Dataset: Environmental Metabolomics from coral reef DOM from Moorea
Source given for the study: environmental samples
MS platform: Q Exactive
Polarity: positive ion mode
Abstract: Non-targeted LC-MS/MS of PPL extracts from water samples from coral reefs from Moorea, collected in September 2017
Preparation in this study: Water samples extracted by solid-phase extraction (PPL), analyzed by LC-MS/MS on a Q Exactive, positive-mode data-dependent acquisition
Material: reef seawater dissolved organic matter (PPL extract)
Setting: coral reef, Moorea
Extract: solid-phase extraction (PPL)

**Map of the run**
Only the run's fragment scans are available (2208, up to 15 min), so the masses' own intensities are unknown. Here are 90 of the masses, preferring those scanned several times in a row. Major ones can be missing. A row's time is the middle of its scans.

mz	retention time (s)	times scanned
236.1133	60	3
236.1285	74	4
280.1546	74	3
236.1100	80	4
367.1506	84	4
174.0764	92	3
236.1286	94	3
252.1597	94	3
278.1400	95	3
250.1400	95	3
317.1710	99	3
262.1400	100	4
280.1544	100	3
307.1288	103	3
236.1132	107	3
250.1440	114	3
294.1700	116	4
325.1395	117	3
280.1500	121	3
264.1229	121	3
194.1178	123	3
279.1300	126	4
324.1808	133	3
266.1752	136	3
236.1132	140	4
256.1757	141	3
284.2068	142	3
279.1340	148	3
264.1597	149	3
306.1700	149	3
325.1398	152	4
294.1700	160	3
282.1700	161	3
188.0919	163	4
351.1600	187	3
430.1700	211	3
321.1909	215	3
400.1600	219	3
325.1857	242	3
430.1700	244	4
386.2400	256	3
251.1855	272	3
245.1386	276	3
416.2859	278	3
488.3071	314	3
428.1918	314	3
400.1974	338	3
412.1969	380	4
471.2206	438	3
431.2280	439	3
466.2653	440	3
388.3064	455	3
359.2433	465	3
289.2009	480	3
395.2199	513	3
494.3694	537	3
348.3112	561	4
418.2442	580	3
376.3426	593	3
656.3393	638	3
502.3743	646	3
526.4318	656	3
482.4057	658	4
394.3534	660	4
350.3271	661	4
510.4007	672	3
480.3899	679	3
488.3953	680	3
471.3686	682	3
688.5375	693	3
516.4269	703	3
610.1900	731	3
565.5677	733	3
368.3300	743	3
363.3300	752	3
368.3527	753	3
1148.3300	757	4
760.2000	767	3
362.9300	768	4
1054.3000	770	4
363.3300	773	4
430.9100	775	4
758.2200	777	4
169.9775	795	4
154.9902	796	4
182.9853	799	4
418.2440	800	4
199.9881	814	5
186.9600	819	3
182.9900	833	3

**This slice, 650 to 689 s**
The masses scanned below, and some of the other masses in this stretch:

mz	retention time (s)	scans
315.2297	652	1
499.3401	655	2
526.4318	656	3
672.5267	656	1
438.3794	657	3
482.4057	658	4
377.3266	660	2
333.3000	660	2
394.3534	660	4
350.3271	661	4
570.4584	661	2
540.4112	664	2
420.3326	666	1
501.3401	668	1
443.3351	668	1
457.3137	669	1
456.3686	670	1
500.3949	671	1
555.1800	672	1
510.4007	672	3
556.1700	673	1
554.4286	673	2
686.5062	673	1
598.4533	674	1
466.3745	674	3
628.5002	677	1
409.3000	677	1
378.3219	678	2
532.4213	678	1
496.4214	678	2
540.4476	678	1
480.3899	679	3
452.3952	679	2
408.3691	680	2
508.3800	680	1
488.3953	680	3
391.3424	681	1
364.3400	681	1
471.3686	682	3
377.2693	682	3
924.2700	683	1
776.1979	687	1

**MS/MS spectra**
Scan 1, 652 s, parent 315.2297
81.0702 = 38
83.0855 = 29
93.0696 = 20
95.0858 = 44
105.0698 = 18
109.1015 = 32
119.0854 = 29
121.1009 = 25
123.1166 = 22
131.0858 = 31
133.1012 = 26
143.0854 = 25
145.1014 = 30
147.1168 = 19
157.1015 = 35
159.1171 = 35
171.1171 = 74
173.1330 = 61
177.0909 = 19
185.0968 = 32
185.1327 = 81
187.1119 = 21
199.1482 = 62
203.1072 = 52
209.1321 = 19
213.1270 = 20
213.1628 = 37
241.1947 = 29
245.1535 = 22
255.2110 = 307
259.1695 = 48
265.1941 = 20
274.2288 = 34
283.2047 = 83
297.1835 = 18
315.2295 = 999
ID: Ion C19H32NaO2+, likely [M+Na]+ of C19H32O2; structure open. Another ion of the same compound would help confirm this. Confidence 0.80.
Assigned peaks:
- 315.2295 C19H32NaO2+ precursor
- 274.2288 C19H30O+•
- 255.2110 C19H27+
- 241.1947 C18H25+
- 173.1330 C13H17+
- 171.1171 C13H15+
- 159.1171 C12H15+
- 157.1015 C12H13+
- 147.1168 C11H15+
- 145.1014 C11H13+
- 143.0854 C11H11+
- 133.1012 C10H13+
- 131.0858 C10H11+
- 123.1166 C9H15+
- 121.1009 C9H13+
- 119.0854 C9H11+
- 109.1015 C8H13+
- 105.0698 C8H9+
- 95.0858 C7H11+
- 93.0696 C7H9+
- 83.0855 C6H11+
- 81.0702 C6H9+

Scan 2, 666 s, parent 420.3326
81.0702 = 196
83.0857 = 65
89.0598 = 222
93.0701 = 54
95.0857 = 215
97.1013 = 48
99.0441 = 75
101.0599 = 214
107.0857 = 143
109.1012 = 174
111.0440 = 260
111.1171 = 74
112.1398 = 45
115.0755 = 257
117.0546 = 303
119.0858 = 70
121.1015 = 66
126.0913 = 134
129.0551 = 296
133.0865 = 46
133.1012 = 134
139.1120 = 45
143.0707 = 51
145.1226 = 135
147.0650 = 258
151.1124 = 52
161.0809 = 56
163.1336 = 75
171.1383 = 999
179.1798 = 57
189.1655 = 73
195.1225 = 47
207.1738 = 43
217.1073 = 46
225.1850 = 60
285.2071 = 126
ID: Tentative composition C22H46NO6+. Confidence 0.85.
Candidates for C22H42O6 [M+NH4]+, with the chance of each:
- Span 40, CCCCCCCCCCCCCCCC(=O)OCC(O)C1OCC(O)C1O: 0.24
- Triethylene glycol bis(2-ethylhexanoate), CCCCC(CC)C(=O)OCCOCCOCCOC(=O)C(CC)CCCC: 0.04
- something else: 0.72
Assigned peaks:
- 225.1850 C14H25O2+
- 217.1073 C10H17O5+
- 207.1738 C14H23O+
- 195.1225 C8H19O5+
- 179.1798 C13H23+
- 171.1383 C10H19O2+
- 163.1336 C8H19O3+
- 161.0809 C7H13O4+
- 151.1124 C10H15O+
- 147.0650 C6H11O4+
- 145.1226 C8H17O2+
- 143.0707 C7H11O3+
- 139.1120 C9H15O+
- 133.1012 C10H13+
- 129.0551 C6H9O3+
- 126.0913 C7H12NO+
- 121.1015 C9H13+
- 119.0858 C9H11+
- 117.0546 C5H9O3+
- 115.0755 C6H11O2+
- 111.1171 C8H15+
- 111.0440 C6H7O2+
- 109.1012 C8H13+
- 107.0857 C8H11+
- 101.0599 C5H9O2+
- 99.0441 C5H7O2+
- 97.1013 C7H13+
- 95.0857 C7H11+
- 93.0701 C7H9+
- 83.0857 C6H11+
- 81.0702 C6H9+

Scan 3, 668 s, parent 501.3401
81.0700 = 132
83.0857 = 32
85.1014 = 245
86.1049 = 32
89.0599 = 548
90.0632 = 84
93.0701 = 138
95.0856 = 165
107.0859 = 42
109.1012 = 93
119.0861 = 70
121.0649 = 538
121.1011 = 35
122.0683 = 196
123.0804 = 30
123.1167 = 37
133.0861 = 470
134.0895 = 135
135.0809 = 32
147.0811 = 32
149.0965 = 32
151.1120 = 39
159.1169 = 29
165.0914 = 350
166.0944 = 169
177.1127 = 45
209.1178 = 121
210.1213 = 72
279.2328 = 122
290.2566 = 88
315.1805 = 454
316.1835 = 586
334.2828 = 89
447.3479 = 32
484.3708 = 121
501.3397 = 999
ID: Ion C25H50NaO8+, likely [M+Na]+ of C25H50O8; structure open. Another ion of the same compound would help confirm this. Confidence 0.92.
Assigned peaks:
- 501.3397 C25H50NaO8+ precursor
- 209.1178 C12H17O3+
- 177.1127 C8H17O4+
- 165.0914 C10H13O2+
- 159.1169 C12H15+
- 151.1120 C10H15O+
- 149.0965 C10H13O+
- 147.0811 C10H11O+
- 135.0809 C9H11O+
- 133.0861 C6H13O3+
- 123.1167 C9H15+
- 123.0804 C8H11O+
- 121.1011 C9H13+
- 121.0649 C8H9O+
- 119.0861 C9H11+
- 109.1012 C8H13+
- 107.0859 C8H11+
- 95.0856 C7H11+
- 93.0701 C7H9+
- 89.0599 C4H9O2+
- 85.1014 C6H13+
- 83.0857 C6H11+
- 81.0700 C6H9+

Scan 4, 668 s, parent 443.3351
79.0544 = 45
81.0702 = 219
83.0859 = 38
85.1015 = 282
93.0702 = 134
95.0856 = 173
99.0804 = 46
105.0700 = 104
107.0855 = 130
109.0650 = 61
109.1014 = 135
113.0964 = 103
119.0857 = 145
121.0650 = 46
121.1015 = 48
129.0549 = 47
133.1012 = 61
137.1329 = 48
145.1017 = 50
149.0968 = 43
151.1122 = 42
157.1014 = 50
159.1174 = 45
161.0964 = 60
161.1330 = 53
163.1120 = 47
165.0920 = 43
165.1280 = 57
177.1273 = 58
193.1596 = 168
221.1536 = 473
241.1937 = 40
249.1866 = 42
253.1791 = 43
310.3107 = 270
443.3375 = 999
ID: By mass alone: 165.1280 C11H17O+, 163.1120 C11H15O+, 161.1330 C12H17+, 159.1174 C12H15+, 157.1014 C12H13+, 151.1122 C10H15O+, 145.1017 C11H13+, 137.1329 C10H17+, 133.1012 C10H13+, 129.0549 C6H9O3+, 121.1015 C9H13+, 121.0650 C8H9O+, 119.0857 C9H11+, 113.0964 C7H13O+, 109.1014 C8H13+, 109.0650 C7H9O+, 107.0855 C8H11+, 105.0700 C8H9+, 99.0804 C6H11O+, 95.0856 C7H11+, 93.0702 C7H9+, 85.1015 C6H13+, 83.0859 C6H11+, 81.0702 C6H9+, 79.0544 C6H7+. No confident formula. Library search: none.

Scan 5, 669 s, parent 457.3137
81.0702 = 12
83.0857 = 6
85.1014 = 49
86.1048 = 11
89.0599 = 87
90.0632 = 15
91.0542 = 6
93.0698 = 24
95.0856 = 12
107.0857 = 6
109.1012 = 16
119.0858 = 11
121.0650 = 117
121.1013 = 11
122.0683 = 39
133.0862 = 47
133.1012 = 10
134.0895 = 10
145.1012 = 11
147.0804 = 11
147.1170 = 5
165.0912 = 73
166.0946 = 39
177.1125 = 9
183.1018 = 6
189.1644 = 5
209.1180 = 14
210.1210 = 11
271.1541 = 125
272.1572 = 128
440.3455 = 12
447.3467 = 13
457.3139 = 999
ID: Ion C23H46NaO7+, likely [M+Na]+ of C23H46O7; structure open. Another ion of the same compound would help confirm this. Confidence 0.90.
Assigned peaks:
- 457.3139 C23H46NaO7+ precursor
- 209.1180 C12H17O3+
- 189.1644 C14H21+
- 183.1018 C10H15O3+
- 177.1125 C8H17O4+
- 165.0912 C10H13O2+
- 147.1170 C11H15+
- 147.0804 C10H11O+
- 145.1012 C11H13+
- 133.1012 C10H13+
- 133.0862 C6H13O3+
- 121.1013 C9H13+
- 121.0650 C8H9O+
- 119.0858 C9H11+
- 109.1012 C8H13+
- 107.0857 C8H11+
- 95.0856 C7H11+
- 93.0698 C7H9+
- 91.0542 C7H7+
- 89.0599 C4H9O2+
- 85.1014 C6H13+
- 83.0857 C6H11+
- 81.0702 C6H9+

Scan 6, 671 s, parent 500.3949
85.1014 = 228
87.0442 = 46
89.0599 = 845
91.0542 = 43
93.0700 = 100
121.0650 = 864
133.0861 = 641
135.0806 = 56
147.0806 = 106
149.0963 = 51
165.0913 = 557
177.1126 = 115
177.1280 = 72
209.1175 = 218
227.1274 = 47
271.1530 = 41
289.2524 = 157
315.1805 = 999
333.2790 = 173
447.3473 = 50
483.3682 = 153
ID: [M+NH4]+ of C28H50O6; a weak lead is CCCCCCCCCCCCc1ccc(OCCOCCOCCOCCOCCO)cc1 or something close to it. Confidence 0.50.
Candidates for C28H50O6 [M+NH4]+, with the chance of each:
- CCCCCCCCCCCCc1ccc(OCCOCCOCCOCCOCCO)cc1: 0.17
- CCCCCCCCCC(C)(C)c1ccc(OCCOCCOCCOCCOCCO)cc1 (in silico): 0.05
- something else: 0.78
Assigned peaks:
- 483.3682 C28H51O6+ (NH3 lost)
- 447.3473 C28H47O4+ (2 H2O + NH3 lost)
- 315.1805 C16H27O6+
- 227.1274 C12H19O4+
- 209.1175 C12H17O3+
- 177.1280 C12H17O+
- 165.0913 C10H13O2+
- 149.0963 C10H13O+
- 147.0806 C10H11O+
- 135.0806 C9H11O+
- 121.0650 C8H9O+
- 93.0700 C7H9+
- 91.0542 C7H7+
- 87.0442 C4H7O2+
- 85.1014 C6H13+

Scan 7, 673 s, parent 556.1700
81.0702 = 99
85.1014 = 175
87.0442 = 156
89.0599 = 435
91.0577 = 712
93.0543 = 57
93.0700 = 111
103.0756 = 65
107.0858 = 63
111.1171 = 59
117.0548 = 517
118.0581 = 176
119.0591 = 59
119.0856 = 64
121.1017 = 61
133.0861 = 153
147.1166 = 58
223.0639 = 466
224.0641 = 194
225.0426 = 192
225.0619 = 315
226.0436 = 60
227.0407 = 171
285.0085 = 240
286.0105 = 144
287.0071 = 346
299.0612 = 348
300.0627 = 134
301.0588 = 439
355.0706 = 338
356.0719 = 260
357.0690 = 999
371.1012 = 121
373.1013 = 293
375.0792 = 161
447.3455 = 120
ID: By mass alone: 147.1166 C11H15+, 133.0861 C6H13O3+, 121.1017 C9H13+, 119.0856 C9H11+, 117.0548 C5H9O3+, 111.1171 C8H15+, 107.0858 C8H11+, 103.0756 C5H11O2+, 93.0700 C7H9+, 93.0543 C3H9O3+, 89.0599 C4H9O2+, 87.0442 C4H7O2+, 85.1014 C6H13+, 81.0702 C6H9+. Possible markers: 133.0861 (polyethylene glycol unit), 89.0599 (polyethylene glycol unit). No confident formula. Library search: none.

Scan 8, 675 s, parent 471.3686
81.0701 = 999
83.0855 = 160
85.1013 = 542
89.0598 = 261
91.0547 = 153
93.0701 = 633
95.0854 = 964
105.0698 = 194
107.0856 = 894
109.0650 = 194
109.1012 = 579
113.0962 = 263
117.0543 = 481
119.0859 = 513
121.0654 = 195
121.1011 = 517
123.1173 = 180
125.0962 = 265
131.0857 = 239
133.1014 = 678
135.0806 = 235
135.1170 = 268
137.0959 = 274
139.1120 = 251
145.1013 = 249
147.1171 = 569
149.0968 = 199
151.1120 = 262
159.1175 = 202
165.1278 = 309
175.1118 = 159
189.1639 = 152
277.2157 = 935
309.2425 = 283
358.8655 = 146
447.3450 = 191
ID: Tentative composition C27H51O6+. Confidence 0.58.
Assigned peaks:
- 309.2425 C19H33O3+
- 189.1639 C14H21+
- 175.1118 C12H15O+
- 165.1278 C11H17O+
- 159.1175 C12H15+
- 151.1120 C10H15O+
- 149.0968 C10H13O+
- 147.1171 C11H15+
- 145.1013 C11H13+
- 139.1120 C9H15O+
- 137.0959 C9H13O+
- 135.1170 C10H15+
- 135.0806 C9H11O+
- 133.1014 C10H13+
- 131.0857 C10H11+
- 125.0962 C8H13O+
- 123.1173 C9H15+
- 121.1011 C9H13+
- 121.0654 C8H9O+
- 119.0859 C9H11+
- 117.0543 C5H9O3+
- 113.0962 C7H13O+
- 109.1012 C8H13+
- 109.0650 C7H9O+
- 107.0856 C8H11+
- 105.0698 C8H9+
- 95.0854 C7H11+
- 93.0701 C7H9+
- 91.0547 C7H7+
- 85.1013 C6H13+
- 83.0855 C6H11+
- 81.0701 C6H9+

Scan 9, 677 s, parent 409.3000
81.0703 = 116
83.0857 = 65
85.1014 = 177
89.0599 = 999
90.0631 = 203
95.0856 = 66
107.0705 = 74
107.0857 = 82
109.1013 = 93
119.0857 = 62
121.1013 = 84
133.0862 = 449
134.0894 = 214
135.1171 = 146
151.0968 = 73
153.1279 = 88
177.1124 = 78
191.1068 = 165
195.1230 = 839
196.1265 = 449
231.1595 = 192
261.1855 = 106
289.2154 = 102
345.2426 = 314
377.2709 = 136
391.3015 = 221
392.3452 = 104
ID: By mass alone: 153.1279 C10H17O+, 151.0968 C6H15O4+, 135.1171 C10H15+, 133.0862 C6H13O3+, 121.1013 C9H13+, 119.0857 C9H11+, 109.1013 C8H13+, 107.0857 C8H11+, 107.0705 C4H11O3+, 95.0856 C7H11+, 89.0599 C4H9O2+, 85.1014 C6H13+, 83.0857 C6H11+, 81.0703 C6H9+. Possible markers: 133.0862 (polyethylene glycol unit), 89.0599 (polyethylene glycol unit). No confident formula. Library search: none.

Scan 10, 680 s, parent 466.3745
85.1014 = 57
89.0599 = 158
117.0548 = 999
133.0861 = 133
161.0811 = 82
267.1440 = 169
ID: [M+NH4]+ of C24H48O7; a weak lead is CCCCCCCCCCCCCOCCOCCOCCOCCOCC(=O)OC or something close to it. Confidence 0.62.
Assigned peaks:
- 267.1440 C11H23O7+
- 161.0811 C7H13O4+
- 117.0548 C5H9O3+
- 85.1014 C6H13+

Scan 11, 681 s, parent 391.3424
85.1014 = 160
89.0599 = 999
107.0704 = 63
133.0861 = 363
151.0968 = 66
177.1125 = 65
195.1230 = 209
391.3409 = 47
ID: [M+H]+ of C22H46O5; probably 2-[2-[2-(2-tetradecoxyethoxy)ethoxy]ethoxy]ethanol, CCCCCCCCCCCCCCOCCOCCOCCOCCO or a near isomer. Confidence 0.71.
Assigned peaks:
- 391.3409 C22H47O5+ precursor
- 195.1230 C8H19O5+
- 151.0968 C6H15O4+
- 107.0704 C4H11O3+
- 85.1014 C6H13+

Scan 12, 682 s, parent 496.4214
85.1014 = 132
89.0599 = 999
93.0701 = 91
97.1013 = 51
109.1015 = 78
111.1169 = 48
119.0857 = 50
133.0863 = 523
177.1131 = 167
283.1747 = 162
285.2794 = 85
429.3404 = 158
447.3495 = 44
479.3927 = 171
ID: [M+NH4]+ of C26H54O7; a weak lead is 3,6,9,12,15,18-Hexaoxadotriacontan-1-ol, CCCCCCCCCCCCCCOCCOCCOCCOCCOCCOCCO or something close to it. Confidence 0.57. Likely class: Organooxygen compounds.
Assigned peaks:
- 283.1747 C12H27O7+
- 119.0857 C9H11+
- 111.1169 C8H15+
- 109.1015 C8H13+
- 97.1013 C7H13+
- 93.0701 C7H9+
- 85.1014 C6H13+

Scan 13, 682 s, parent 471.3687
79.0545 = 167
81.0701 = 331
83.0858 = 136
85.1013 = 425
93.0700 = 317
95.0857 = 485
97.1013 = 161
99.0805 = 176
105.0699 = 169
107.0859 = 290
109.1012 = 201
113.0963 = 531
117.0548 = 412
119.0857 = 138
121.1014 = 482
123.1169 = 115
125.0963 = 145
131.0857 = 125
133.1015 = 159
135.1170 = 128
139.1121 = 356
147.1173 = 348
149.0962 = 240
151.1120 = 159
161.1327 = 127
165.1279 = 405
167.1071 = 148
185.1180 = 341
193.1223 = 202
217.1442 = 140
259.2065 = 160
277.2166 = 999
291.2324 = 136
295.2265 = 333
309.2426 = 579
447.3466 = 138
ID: Candidate ion formulas, none certain: C27H51O6+ 0.87. The first would be C27H50O6 as [M+H]+. Assuming C27H51O6+: assigned product ions: 309.2426 C19H33O3+, 295.2265 C18H31O3+, 259.2065 C18H27O+, 217.1442 C11H21O4+, 193.1223 C12H17O2+, 185.1180 C10H17O3+, 167.1071 C10H15O2+, 165.1279 C11H17O+, 161.1327 C12H17+, 151.1120 C10H15O+, 149.0962 C10H13O+, 147.1173 C11H15+, 139.1121 C9H15O+, 135.1170 C10H15+, 133.1015 C10H13+, 131.0857 C10H11+, 125.0963 C8H13O+, 123.1169 C9H15+, 121.1014 C9H13+, 119.0857 C9H11+, 117.0548 C5H9O3+, 113.0963 C7H13O+, 109.1012 C8H13+, 107.0859 C8H11+, 105.0699 C8H9+, 99.0805 C6H11O+, 97.1013 C7H13+, 95.0857 C7H11+, 93.0700 C7H9+, 85.1013 C6H13+, 83.0858 C6H11+, 81.0701 C6H9+, 79.0545 C6H7+. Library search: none.

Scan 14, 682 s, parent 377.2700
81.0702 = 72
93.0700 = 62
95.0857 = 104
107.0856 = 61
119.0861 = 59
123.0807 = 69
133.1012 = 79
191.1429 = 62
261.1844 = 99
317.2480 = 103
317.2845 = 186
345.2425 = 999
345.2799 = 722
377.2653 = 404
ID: The ion is C23H37O4+. This scan alone may not settle the call. Confidence 0.94.
Assigned peaks:
- 377.2653 C23H37O4+ precursor
- 345.2425 C22H33O3+ (CH4O lost)
- 317.2480 C21H33O2+ (C2H4O2 lost)
- 261.1844 C17H25O2+
- 191.1429 C13H19O+
- 133.1012 C10H13+
- 123.0807 C8H11O+
- 119.0861 C9H11+
- 107.0856 C8H11+
- 95.0857 C7H11+
- 93.0700 C7H9+
- 81.0702 C6H9+

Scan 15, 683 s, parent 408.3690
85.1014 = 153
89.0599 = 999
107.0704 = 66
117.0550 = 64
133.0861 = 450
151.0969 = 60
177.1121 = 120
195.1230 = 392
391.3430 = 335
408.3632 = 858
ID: Comes out with scan 11, and together they fit one molecule, C22H46O5, as [M+H]+ there and [M+NH4]+ here. Going by this scan only: Losses from the precursor: NH3 to 391.3430. By mass alone: 151.0969 C6H15O4+, 133.0861 C6H13O3+, 117.0550 C5H9O3+, 107.0704 C4H11O3+, 89.0599 C4H9O2+, 85.1014 C6H13+. Possible markers: 133.0861 (polyethylene glycol unit), 89.0599 (polyethylene glycol unit). No confident formula. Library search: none.

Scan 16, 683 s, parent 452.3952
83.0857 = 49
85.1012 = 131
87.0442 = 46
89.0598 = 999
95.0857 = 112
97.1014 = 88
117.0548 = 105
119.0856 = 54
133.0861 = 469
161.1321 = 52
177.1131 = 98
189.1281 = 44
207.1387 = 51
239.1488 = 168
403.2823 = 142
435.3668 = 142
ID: [M+NH4]+ of C24H50O6; a weak lead is CCCCCCCCCCCCCCOCCOCCOCCOCCOCCO or something close to it. Confidence 0.52.
Candidates for C24H50O6 [M+NH4]+, with the chance of each:
- CCCCCCCCCCCCCCOCCOCCOCCOCCOCCO: 0.22
- something else: 0.78
Assigned peaks:
- 239.1488 C10H23O6+
- 207.1387 C13H19O2+
- 189.1281 C13H17O+
- 161.1321 C12H17+
- 119.0856 C9H11+
- 117.0548 C5H9O3+
- 97.1014 C7H13+
- 95.0857 C7H11+
- 87.0442 C4H7O2+
- 85.1012 C6H13+
- 83.0857 C6H11+

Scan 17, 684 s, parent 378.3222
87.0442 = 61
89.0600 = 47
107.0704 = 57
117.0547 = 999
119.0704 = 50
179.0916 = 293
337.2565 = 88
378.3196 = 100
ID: [M+NH4]+ of C20H40O5; a weak lead is methyl 2-[2-(2-tridecoxyethoxy)ethoxy]acetate, CCCCCCCCCCCCCOCCOCCOCC(=O)OC or something close to it. Confidence 0.54.
Assigned peaks:
- 378.3196 C20H44NO5+ precursor
- 179.0916 C7H15O5+
- 119.0704 C5H11O3+
- 117.0547 C5H9O3+
- 107.0704 C4H11O3+
- 87.0442 C4H7O2+

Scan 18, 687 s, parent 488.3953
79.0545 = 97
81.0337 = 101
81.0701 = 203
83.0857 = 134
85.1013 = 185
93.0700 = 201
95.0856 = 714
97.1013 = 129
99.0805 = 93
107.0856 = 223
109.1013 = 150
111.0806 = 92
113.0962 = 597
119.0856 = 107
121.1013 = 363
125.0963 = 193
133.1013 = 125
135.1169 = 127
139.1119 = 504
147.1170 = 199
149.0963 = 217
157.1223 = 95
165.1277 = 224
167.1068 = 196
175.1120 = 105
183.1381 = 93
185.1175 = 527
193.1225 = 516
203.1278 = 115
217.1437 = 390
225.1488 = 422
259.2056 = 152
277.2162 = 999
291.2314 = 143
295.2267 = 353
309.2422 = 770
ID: Tentative composition C27H54NO6+. Another ion of the same compound would help confirm this. Confidence 0.90.
Assigned peaks:
- 259.2056 C18H27O+
- 225.1488 C13H21O3+
- 217.1437 C11H21O4+
- 203.1278 C10H19O4+
- 193.1225 C12H17O2+
- 185.1175 C10H17O3+
- 183.1381 C11H19O2+
- 175.1120 C12H15O+
- 167.1068 C10H15O2+
- 165.1277 C11H17O+
- 157.1223 C9H17O2+
- 149.0963 C10H13O+
- 147.1170 C11H15+
- 139.1119 C9H15O+
- 135.1169 C10H15+
- 133.1013 C10H13+
- 125.0963 C8H13O+
- 121.1013 C9H13+
- 119.0856 C9H11+
- 113.0962 C7H13O+
- 111.0806 C7H11O+
- 109.1013 C8H13+
- 107.0856 C8H11+
- 99.0805 C6H11O+
- 97.1013 C7H13+
- 95.0856 C7H11+
- 93.0700 C7H9+
- 85.1013 C6H13+
- 83.0857 C6H11+
- 81.0701 C6H9+
- 81.0337 C5H5O+
- 79.0545 C6H7+

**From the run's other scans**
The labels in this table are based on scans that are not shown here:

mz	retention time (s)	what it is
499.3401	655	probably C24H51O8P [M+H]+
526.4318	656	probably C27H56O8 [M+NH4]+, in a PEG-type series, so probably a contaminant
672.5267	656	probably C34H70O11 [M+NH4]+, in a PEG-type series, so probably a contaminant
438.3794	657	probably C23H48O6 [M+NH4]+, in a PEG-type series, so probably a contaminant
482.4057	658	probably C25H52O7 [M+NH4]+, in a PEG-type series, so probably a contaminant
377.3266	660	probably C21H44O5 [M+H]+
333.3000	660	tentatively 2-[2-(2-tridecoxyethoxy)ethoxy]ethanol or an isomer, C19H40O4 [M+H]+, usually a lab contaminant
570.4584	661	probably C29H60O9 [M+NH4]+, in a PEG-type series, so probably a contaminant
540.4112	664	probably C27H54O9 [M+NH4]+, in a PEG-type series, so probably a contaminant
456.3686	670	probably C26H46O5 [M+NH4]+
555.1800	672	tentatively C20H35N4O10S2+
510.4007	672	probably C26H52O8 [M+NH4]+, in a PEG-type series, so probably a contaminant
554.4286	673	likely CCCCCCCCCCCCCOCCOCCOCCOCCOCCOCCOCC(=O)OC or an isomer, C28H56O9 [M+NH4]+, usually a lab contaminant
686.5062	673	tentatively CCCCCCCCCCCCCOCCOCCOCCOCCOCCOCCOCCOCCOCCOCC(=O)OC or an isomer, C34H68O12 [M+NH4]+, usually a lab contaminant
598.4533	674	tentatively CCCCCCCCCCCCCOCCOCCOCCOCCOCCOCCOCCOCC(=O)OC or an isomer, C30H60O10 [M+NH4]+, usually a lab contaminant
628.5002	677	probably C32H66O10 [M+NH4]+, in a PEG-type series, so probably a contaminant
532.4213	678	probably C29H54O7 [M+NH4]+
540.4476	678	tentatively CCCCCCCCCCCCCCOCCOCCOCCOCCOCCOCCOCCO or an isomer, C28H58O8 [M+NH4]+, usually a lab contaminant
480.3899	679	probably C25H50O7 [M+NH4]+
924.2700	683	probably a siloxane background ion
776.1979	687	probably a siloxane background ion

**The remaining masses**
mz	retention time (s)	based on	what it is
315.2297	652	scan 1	probably C19H32O2 [M+Na]+
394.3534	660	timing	probably [M+NH4]+ of the molecule that gives 377.3266 (C21H44O5)
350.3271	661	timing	probably [M+NH4]+ of the molecule that gives 333.3000 (tentatively 2-[2-(2-tridecoxyethoxy)ethoxy]ethanol or an isomer), usually a lab contaminant
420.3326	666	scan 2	tentatively C22H46NO6+
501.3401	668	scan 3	probably C25H50O8 [M+Na]+
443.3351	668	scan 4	not assigned
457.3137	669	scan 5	probably C23H46O7 [M+Na]+
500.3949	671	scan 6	tentatively CCCCCCCCCCCCc1ccc(OCCOCCOCCOCCOCCO)cc1 or an isomer, C28H50O6 [M+NH4]+, usually a lab contaminant
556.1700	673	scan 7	not assigned
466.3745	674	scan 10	tentatively CCCCCCCCCCCCCOCCOCCOCCOCCOCC(=O)OC or an isomer, C24H48O7 [M+NH4]+, usually a lab contaminant
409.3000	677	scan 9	not assigned
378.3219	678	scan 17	tentatively methyl 2-[2-(2-tridecoxyethoxy)ethoxy]acetate or an isomer, C20H40O5 [M+NH4]+, usually a lab contaminant
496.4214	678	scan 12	tentatively 3,6,9,12,15,18-Hexaoxadotriacontan-1-ol or an isomer, C26H54O7 [M+NH4]+, usually a lab contaminant
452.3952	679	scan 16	tentatively CCCCCCCCCCCCCCOCCOCCOCCOCCOCCO or an isomer, C24H50O6 [M+NH4]+, usually a lab contaminant
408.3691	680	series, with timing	probably [M+NH4]+ of the molecule that gives 391.3424 (C22H46O5), usually a lab contaminant
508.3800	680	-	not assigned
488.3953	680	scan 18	tentatively C27H54NO6+
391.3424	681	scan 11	likely 2-[2-[2-(2-tetradecoxyethoxy)ethoxy]ethoxy]ethanol or an isomer, C22H46O5 [M+H]+, usually a lab contaminant
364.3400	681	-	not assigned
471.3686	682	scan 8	tentatively C27H51O6+
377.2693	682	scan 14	probably C23H37O4+

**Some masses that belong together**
- At 660 s, 2 masses probably come from one molecule, C21H44O5: 377.3266 [M+H]+ and 394.3534 [M+NH4]+.
- At 660 s, 2 masses probably come from one molecule, tentatively 2-[2-(2-tridecoxyethoxy)ethoxy]ethanol or an isomer (C19H40O4), usually a lab contaminant: 333.3000 [M+H]+ and 350.3271 [M+NH4]+.
- At 681 s, 2 masses probably come from one molecule, likely 2-[2-[2-(2-tetradecoxyethoxy)ethoxy]ethoxy]ethanol or an isomer (C22H46O5), usually a lab contaminant: 391.3424 [M+H]+ and 408.3691 [M+NH4]+.